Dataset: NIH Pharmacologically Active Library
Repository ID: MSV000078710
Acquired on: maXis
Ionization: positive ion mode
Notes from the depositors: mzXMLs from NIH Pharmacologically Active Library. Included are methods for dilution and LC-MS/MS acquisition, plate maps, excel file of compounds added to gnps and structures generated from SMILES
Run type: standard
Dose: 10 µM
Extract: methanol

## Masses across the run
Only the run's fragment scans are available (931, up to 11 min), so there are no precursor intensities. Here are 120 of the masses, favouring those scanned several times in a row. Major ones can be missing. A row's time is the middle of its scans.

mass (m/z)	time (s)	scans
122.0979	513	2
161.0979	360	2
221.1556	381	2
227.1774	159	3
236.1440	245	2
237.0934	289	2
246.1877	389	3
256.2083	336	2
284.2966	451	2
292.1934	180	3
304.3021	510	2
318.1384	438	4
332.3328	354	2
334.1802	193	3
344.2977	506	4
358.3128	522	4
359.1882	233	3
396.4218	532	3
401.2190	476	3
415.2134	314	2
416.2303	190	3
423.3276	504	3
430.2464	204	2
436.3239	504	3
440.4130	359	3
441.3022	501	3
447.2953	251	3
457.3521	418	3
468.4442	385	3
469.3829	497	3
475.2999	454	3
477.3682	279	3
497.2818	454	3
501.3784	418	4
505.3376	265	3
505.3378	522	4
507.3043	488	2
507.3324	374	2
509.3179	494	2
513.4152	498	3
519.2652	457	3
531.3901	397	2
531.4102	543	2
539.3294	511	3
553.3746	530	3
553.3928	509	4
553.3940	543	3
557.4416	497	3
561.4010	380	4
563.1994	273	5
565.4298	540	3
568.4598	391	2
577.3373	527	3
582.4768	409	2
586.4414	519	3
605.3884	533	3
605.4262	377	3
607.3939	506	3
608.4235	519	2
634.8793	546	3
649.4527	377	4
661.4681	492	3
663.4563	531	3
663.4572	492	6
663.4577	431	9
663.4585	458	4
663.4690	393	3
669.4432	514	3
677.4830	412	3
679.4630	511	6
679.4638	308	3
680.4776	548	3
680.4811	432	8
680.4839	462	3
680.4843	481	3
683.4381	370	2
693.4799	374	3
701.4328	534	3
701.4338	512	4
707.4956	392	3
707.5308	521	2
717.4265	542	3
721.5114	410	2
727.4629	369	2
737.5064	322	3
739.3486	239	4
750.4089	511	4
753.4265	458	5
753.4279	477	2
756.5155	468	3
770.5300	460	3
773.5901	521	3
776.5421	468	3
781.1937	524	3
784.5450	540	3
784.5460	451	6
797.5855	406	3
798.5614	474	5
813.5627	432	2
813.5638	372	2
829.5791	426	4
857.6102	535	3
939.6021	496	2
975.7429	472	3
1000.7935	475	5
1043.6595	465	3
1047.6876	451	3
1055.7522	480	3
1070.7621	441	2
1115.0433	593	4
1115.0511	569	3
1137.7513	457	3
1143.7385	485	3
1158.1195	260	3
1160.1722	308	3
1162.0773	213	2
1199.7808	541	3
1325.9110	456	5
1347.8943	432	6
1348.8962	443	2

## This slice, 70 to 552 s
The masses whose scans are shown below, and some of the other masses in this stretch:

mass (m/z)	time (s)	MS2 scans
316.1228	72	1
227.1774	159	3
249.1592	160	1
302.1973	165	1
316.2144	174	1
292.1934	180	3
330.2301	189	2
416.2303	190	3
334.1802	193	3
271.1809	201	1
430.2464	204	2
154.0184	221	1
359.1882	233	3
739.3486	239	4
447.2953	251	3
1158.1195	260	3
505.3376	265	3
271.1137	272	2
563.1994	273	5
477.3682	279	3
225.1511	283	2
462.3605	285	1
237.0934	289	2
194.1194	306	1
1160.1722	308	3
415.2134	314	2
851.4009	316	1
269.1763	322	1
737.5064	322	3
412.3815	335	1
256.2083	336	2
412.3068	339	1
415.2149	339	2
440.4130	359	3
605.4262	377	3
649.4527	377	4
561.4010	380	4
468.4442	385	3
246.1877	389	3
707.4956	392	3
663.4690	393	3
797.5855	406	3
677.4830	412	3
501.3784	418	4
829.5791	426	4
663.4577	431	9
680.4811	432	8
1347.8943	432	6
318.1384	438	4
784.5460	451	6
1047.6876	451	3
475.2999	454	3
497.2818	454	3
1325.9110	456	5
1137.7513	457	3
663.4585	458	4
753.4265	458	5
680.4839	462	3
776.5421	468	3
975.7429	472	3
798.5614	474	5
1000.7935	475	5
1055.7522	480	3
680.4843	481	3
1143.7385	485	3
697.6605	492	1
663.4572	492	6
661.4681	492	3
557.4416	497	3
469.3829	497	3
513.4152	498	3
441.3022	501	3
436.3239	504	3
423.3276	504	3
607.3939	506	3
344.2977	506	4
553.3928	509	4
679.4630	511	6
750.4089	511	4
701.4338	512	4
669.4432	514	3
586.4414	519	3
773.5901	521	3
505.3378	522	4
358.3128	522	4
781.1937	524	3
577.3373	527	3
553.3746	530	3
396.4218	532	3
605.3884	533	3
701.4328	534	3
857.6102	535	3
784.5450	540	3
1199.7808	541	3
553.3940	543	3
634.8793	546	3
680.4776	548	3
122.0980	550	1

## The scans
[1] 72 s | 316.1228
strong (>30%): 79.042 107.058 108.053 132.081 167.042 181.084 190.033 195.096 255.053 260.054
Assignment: Best ion formula, uncertain: C17H19ClN3O+. Much of the strong signal is not assigned to this ion.

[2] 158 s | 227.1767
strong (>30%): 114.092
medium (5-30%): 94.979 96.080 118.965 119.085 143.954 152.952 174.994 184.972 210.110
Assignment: Composition C12H23N2O2+; not identified further. This scan alone may not settle the call.
Peaks:
- 96.080: C6H10N+
- 114.092: C6H12NO+
- 119.085: C9H11+

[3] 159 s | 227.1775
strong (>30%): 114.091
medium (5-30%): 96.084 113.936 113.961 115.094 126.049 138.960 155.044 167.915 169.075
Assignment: Best ion formula, uncertain: C12H23N2O2+. This scan alone may not settle the call.
Peaks:
- 114.091: C6H12NO+

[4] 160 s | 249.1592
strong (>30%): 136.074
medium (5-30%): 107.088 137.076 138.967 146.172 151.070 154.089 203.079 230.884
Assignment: Composition C12H22N2NaO2+; not identified further. This scan alone may not settle the call. Much of the strong signal is not assigned to this ion.

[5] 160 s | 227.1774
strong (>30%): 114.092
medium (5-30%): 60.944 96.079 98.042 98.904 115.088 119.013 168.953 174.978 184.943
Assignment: Composition C12H23N2O2+; not identified further. This scan alone may not settle the call.
Peaks:
- 96.079: C6H10N+
- 114.092: C6H12NO+
- 115.088: C5H11N2O+

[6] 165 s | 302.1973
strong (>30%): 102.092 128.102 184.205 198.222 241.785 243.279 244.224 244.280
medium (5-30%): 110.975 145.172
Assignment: Composition C15H28NO5+; not identified further. This scan alone may not settle the call. Much of the strong signal is not assigned to this ion.

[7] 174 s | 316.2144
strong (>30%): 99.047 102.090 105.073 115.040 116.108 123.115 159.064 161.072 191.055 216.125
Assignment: Best ion formula, uncertain: C16H30NO5+. This scan alone may not settle the call. Much of the strong signal is not assigned to this ion.

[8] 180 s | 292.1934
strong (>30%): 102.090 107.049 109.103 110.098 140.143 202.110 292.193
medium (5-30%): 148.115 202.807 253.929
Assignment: Best ion formula, uncertain: C17H26NO3+. Much of the strong signal is not assigned to this ion.

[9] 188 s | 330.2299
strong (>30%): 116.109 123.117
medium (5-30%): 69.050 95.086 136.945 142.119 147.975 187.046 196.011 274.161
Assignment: Composition C17H32NO5+; not identified further. This scan alone may not settle the call. Much of the strong signal is not assigned to this ion.

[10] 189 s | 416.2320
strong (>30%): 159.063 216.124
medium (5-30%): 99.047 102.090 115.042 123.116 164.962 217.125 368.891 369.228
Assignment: C20H34NO8+; most likely C20H33NO8 as [M+H]+. No structure assigned. This scan alone may not settle the call.
Ranked candidates for C20H33NO8 [M+H]+:
- COC(=O)CCC(=O)OCCN1C(C)(C)CC(OC(=O)CCC(=O)O)CC1(C)C (in silico): 14%
- none of these: 86%
Peaks:
- 102.090: C5H12NO+
- 123.116: C9H15+
- 216.124: C10H18NO4+

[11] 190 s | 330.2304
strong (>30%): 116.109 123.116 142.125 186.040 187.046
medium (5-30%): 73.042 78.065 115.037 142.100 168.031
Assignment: Composition C17H32NO5+; not identified further. This scan alone may not settle the call.

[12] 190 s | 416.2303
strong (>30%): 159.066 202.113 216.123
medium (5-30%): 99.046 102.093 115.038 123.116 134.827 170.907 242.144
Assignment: Composition C20H34NO8+; not identified further. This scan alone may not settle the call.

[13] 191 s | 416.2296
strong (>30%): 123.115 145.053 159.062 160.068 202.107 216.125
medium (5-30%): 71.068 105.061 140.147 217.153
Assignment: Composition C20H34NO8+; not identified further. This scan alone may not settle the call. Much of the strong signal is not assigned to this ion.

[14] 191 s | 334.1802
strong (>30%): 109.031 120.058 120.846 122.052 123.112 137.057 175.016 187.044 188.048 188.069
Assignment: Best ion formula, uncertain: C20H25NNaO2+. Another ion of the same compound would help confirm this. Much of the strong signal is not assigned to this ion.

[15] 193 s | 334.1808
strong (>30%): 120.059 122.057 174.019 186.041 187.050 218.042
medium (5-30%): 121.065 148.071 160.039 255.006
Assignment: Best ion formula, uncertain: C20H25NNaO2+. Another ion of the same compound would help confirm this. Much of the strong signal is not assigned to this ion.

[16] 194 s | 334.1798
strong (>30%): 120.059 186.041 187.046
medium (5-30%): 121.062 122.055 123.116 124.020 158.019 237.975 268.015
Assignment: Composition C20H25NNaO2+; not identified further. Another ion of the same compound would help confirm this. Much of the strong signal is not assigned to this ion.

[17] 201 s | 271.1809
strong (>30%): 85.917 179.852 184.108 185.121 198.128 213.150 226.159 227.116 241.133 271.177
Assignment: Best ion formula, uncertain: C17H23N2O+. This scan alone may not settle the call.

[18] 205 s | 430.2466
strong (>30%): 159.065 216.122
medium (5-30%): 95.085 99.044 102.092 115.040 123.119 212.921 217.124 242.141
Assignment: [M+H]+ of C21H35NO8, probably COC(=O)CCC(=O)OCCN1C(C)(C)CC(OC(=O)CCC(=O)OC)CC1(C)C.
Ranked candidates for C21H35NO8 [M+H]+:
- COC(=O)CCC(=O)OCCN1C(C)(C)CC(OC(=O)CCC(=O)OC)CC1(C)C: 75%
- none of these: 25%
Peaks:
- 95.085: C7H11+
- 99.044: C5H7O2+
- 102.092: C5H12NO+
- 115.040: C5H7O3+ (*C(=O)CCC(=O)OC)
- 159.065: C7H11O4+ (*CCOC(=O)CCC(=O)OC)
- 216.122: C10H18NO4+
- 242.141: C12H20NO4+

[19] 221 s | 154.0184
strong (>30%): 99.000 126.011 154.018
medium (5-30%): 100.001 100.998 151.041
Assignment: Reads as calcium adduct ion (CaC5H8NO2+).

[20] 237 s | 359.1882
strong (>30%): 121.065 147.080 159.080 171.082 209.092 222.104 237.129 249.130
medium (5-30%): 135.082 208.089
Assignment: C21H27O5+; most likely C21H26O5 as [M+H]+. No structure assigned.
Ranked candidates for C21H26O5 [M+H]+:
- prednisone, CC12C=CC(=O)C=C1CCC1C2C(=O)CC2(C)C1CCC2(O)C(=O)CO: 11%
- none of these: 89%
Peaks:
- 121.065: C8H9O+
- 135.082: C9H11O+
- 147.080: C10H11O+
- 159.080: C11H11O+
- 237.129: C17H17O+

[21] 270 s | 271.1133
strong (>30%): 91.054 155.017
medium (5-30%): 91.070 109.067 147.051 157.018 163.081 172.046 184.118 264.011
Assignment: Best ion formula, uncertain: C12H19N2O3S+.
Peaks:
- 91.054: C7H7+
- 155.017: C7H7O2S+

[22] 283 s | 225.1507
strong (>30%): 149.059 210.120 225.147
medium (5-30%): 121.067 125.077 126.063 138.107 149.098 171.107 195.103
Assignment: Best ion formula, uncertain: C13H21O3+. This scan alone may not settle the call. Much of the strong signal is not assigned to this ion.

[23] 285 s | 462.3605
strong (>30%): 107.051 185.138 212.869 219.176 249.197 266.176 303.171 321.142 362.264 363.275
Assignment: Best ion formula, uncertain: C28H48NO4+. This scan alone may not settle the call. Much of the strong signal is not assigned to this ion.

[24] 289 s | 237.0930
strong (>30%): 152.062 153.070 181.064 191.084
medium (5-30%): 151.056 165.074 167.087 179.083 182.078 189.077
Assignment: Composition C16H13O2+; not identified further.
Peaks:
- 153.070: C12H9+ (C4H4O2 lost)
- 167.087: C13H11+ (C3H2O2 lost)
- 181.064: C13H9O+ (C3H4O lost)
- 191.084: C15H11+ (CH2O2 lost)

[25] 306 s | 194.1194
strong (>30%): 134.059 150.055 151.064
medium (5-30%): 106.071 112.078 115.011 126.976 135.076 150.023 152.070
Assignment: C11H16NO2+; most likely C11H15NO2 as [M+H]+. No structure assigned.

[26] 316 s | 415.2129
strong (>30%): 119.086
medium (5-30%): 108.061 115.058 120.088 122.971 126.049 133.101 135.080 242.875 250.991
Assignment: Best ion formula, uncertain: C24H31O6+. This scan alone may not settle the call.
Peaks:
- 119.086: C9H11+
- 133.101: C10H13+
- 135.080: C9H11O+

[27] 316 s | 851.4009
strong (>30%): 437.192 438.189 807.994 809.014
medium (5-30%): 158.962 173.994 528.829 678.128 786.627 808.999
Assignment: Best ion formula, uncertain: C48H60NaO12+. This scan alone may not settle the call. Much of the strong signal is not assigned to this ion.

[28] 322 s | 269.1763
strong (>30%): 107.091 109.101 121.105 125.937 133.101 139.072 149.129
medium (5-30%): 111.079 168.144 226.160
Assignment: Best ion formula, uncertain: C15H25O4+. Much of the strong signal is not assigned to this ion.

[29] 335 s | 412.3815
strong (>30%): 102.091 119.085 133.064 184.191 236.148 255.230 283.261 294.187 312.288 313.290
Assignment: Best ion formula, uncertain: C25H50NO3+. This scan alone may not settle the call. Much of the strong signal is not assigned to this ion.

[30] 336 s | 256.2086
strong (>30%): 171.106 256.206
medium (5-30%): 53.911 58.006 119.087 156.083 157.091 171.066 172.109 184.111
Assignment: Best ion formula, uncertain: C18H26N+. This scan alone may not settle the call. Much of the strong signal is not assigned to this ion.

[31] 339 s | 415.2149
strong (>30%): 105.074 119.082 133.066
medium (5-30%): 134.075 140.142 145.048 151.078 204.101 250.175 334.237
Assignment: Best ion formula, uncertain: C24H31O6+. This scan alone may not settle the call. Much of the strong signal is not assigned to this ion.

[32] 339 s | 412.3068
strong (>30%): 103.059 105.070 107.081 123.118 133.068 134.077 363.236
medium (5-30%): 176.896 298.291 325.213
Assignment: Best ion formula, uncertain: C23H42NO5+. Much of the strong signal is not assigned to this ion.

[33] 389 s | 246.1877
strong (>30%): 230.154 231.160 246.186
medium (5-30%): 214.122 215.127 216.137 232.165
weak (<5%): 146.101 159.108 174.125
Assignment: C16H24NO+; most likely C16H23NO as [M+H]+. No structure assigned.
Ranked candidates for C16H23NO [M+H]+:
- 5,7-ditert-butyl-2-methyl-1,3-benzoxazole, Cc1nc2cc(C(C)(C)C)cc(C(C)(C)C)c2o1: 33%
- 6,8-ditert-butyl-2H-pyrano[2,3-c]pyridine, CC(C)(C)c1cc2c(c(C(C)(C)C)n1)OCC=C2: 4%
- none of these: 63%
Peaks:
- 216.137: C14H18NO+ (C2H6 lost)
- 230.154: C15H20NO+ (CH4 lost)
- 246.186: precursor

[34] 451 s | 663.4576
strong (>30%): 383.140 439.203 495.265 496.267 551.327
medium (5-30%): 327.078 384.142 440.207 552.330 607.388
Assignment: [M+H]+ of C42H63O4P, probably Tris(2,4-di-tert-butylphenyl)phosphate, CC(C)(C)c1ccc(OP(=O)(Oc2ccc(C(C)(C)C)cc2C(C)(C)C)Oc2ccc(C(C)(C)C)cc2C(C)(C)C)c(C(C)(C)C)c1. Likely class: Organic phosphoric acids and derivatives.
Ranked candidates for C42H63O4P [M+H]+:
- Tris(2,4-di-tert-butylphenyl)phosphate, CC(C)(C)c1ccc(OP(=O)(Oc2ccc(C(C)(C)C)cc2C(C)(C)C)Oc2ccc(C(C)(C)C)cc2C(C)(C)C)c(C(C)(C)C)c1: 83%
- none of these: 17%
Peaks:
- 383.140: C22H24O4P+
- 439.203: C26H32O4P+
- 495.265: C30H40O4P+
- 551.327: C34H48O4P+
- 607.388: C38H56O4P+ (C4H8 lost)

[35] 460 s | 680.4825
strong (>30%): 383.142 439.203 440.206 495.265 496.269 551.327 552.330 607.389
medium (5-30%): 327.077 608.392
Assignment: Elutes with scan 34, and together they fit one molecule, C42H63O4P, as [M+H]+ there and [M+NH4]+ here. That would make the ion C42H67NO4P+.
Peaks:
- 383.142: C22H24O4P+
- 439.203: C26H32O4P+
- 495.265: C30H40O4P+
- 551.327: C34H48O4P+
- 607.389: C38H56O4P+ (C4H11N lost)
- 608.392: C37H55NO4P+ (C5H12 lost)

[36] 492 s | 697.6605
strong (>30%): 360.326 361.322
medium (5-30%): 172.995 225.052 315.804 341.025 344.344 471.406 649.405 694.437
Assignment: Composition C44H86N2NaO2+; not identified further. Another ion of the same compound would help confirm this.
Peaks:
- 361.322: C23H41N2O+

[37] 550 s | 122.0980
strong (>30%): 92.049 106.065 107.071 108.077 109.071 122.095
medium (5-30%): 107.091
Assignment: C8H12N+; most likely C8H11N as [M+H]+. No structure assigned.
Peaks:
- 92.049: C6H6N+ (C2H6 lost)
- 106.065: C7H8N+ (CH4 lost)
- 122.095: precursor

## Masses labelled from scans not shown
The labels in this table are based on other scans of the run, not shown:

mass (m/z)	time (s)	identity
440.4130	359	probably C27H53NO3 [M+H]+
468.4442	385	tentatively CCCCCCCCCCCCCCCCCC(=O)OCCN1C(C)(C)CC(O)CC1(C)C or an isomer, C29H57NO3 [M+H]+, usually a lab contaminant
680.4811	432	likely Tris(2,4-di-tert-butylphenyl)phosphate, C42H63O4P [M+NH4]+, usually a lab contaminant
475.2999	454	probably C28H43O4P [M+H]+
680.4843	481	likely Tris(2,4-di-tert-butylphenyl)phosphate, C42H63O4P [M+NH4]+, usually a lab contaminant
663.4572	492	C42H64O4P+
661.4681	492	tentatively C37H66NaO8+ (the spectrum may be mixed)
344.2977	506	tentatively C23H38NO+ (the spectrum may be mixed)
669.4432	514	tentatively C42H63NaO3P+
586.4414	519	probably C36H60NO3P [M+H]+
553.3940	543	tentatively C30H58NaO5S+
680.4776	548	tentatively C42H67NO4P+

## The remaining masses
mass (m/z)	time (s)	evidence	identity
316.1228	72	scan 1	tentatively C17H19ClN3O+ (the spectrum may be mixed)
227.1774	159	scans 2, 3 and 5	probably C12H23N2O2+
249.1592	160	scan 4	probably C12H22N2NaO2+ (the spectrum may be mixed)
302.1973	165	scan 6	probably C15H28NO5+ (the spectrum may be mixed)
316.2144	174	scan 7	tentatively C16H30NO5+ (the spectrum may be mixed)
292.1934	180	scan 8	tentatively C17H26NO3+ (the spectrum may be mixed)
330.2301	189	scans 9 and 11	probably C17H32NO5+ (the spectrum may be mixed)
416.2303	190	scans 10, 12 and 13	probably C20H33NO8 [M+H]+
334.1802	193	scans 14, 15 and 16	tentatively C20H25NNaO2+ (the spectrum may be mixed)
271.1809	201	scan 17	tentatively C17H23N2O+
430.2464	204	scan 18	likely COC(=O)CCC(=O)OCCN1C(C)(C)CC(OC(=O)CCC(=O)OC)CC1(C)C, C21H35NO8 [M+H]+, usually a lab contaminant
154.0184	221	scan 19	probably a calcium adduct ion
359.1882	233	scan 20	probably C21H26O5 [M+H]+
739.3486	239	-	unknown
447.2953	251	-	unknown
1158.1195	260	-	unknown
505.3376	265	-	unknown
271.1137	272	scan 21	tentatively C12H19N2O3S+
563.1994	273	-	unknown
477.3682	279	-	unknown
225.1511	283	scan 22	tentatively C13H21O3+ (the spectrum may be mixed)
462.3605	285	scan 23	tentatively C28H48NO4+ (the spectrum may be mixed)
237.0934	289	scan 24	C16H13O2+
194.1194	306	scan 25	probably C11H15NO2 [M+H]+
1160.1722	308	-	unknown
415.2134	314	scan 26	tentatively C24H31O6+
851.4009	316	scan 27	tentatively C48H60NaO12+ (the spectrum may be mixed)
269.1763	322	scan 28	tentatively C15H25O4+ (the spectrum may be mixed)
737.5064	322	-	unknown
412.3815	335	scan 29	tentatively C25H50NO3+ (the spectrum may be mixed)
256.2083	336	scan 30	tentatively C18H26N+ (the spectrum may be mixed)
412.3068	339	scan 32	tentatively C23H42NO5+ (the spectrum may be mixed)
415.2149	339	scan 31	tentatively C24H31O6+ (the spectrum may be mixed)
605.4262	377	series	likely a PEG-type polymer or detergent, one of a series 44.026 Da apart in neutral mass
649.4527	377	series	likely a PEG-type polymer or detergent, one of a series 44.026 Da apart in neutral mass
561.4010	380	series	likely a PEG-type polymer or detergent, one of a series 44.026 Da apart in neutral mass
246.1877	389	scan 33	probably C16H23NO [M+H]+
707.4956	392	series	likely a PEG-type polymer or detergent, one of a series 44.026 Da apart in neutral mass
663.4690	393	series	likely a PEG-type polymer or detergent, one of a series 44.026 Da apart in neutral mass
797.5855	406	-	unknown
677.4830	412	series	likely a PEG-type polymer or detergent, one of a series 44.026 Da apart in neutral mass
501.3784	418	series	likely a PEG-type polymer or detergent, one of a series 44.026 Da apart in neutral mass
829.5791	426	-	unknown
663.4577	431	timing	probably [M+H]+ of the molecule that gives 680.4811 (likely Tris(2,4-di-tert-butylphenyl)phosphate), usually a lab contaminant
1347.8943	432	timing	probably [2M+Na]+ of the molecule that gives 680.4811 (likely Tris(2,4-di-tert-butylphenyl)phosphate), usually a lab contaminant
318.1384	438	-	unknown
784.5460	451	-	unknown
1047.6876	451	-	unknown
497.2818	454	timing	probably [M+Na]+ of the molecule that gives 475.2999 (C28H43O4P)
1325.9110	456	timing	probably [2M+H]+ of the molecule that gives 663.4585 (likely Tris(2,4-di-tert-butylphenyl)phosphate), usually a lab contaminant
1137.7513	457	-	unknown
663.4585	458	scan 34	likely Tris(2,4-di-tert-butylphenyl)phosphate, C42H63O4P [M+H]+, usually a lab contaminant
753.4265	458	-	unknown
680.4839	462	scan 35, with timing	probably [M+NH4]+ of the molecule that gives 663.4585 (likely Tris(2,4-di-tert-butylphenyl)phosphate), usually a lab contaminant
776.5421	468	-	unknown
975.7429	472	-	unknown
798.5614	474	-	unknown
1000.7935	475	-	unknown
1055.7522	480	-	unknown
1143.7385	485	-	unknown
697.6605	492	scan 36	probably C44H86N2NaO2+
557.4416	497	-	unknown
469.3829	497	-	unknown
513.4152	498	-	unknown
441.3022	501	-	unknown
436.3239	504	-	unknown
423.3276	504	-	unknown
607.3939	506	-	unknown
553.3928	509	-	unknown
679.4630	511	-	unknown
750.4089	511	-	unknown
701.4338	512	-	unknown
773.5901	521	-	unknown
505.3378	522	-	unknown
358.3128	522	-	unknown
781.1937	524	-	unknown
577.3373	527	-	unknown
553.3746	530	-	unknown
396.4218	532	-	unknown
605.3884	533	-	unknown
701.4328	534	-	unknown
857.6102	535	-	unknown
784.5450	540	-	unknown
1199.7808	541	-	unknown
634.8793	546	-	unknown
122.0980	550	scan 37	probably C8H11N [M+H]+

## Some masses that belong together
- At 432 s, 3 masses probably come from one molecule, likely Tris(2,4-di-tert-butylphenyl)phosphate (C42H63O4P), usually a lab contaminant: 680.4811 [M+NH4]+, 663.4577 [M+H]+ and 1347.8943 [2M+Na]+.
- At 454 s, 2 masses probably come from one molecule, C28H43O4P: 475.2999 [M+H]+ and 497.2818 [M+Na]+.
- At 458 s, 3 masses probably come from one molecule, likely Tris(2,4-di-tert-butylphenyl)phosphate (C42H63O4P), usually a lab contaminant: 663.4585 [M+H]+, 680.4839 [M+NH4]+ and 1325.9110 [2M+H]+.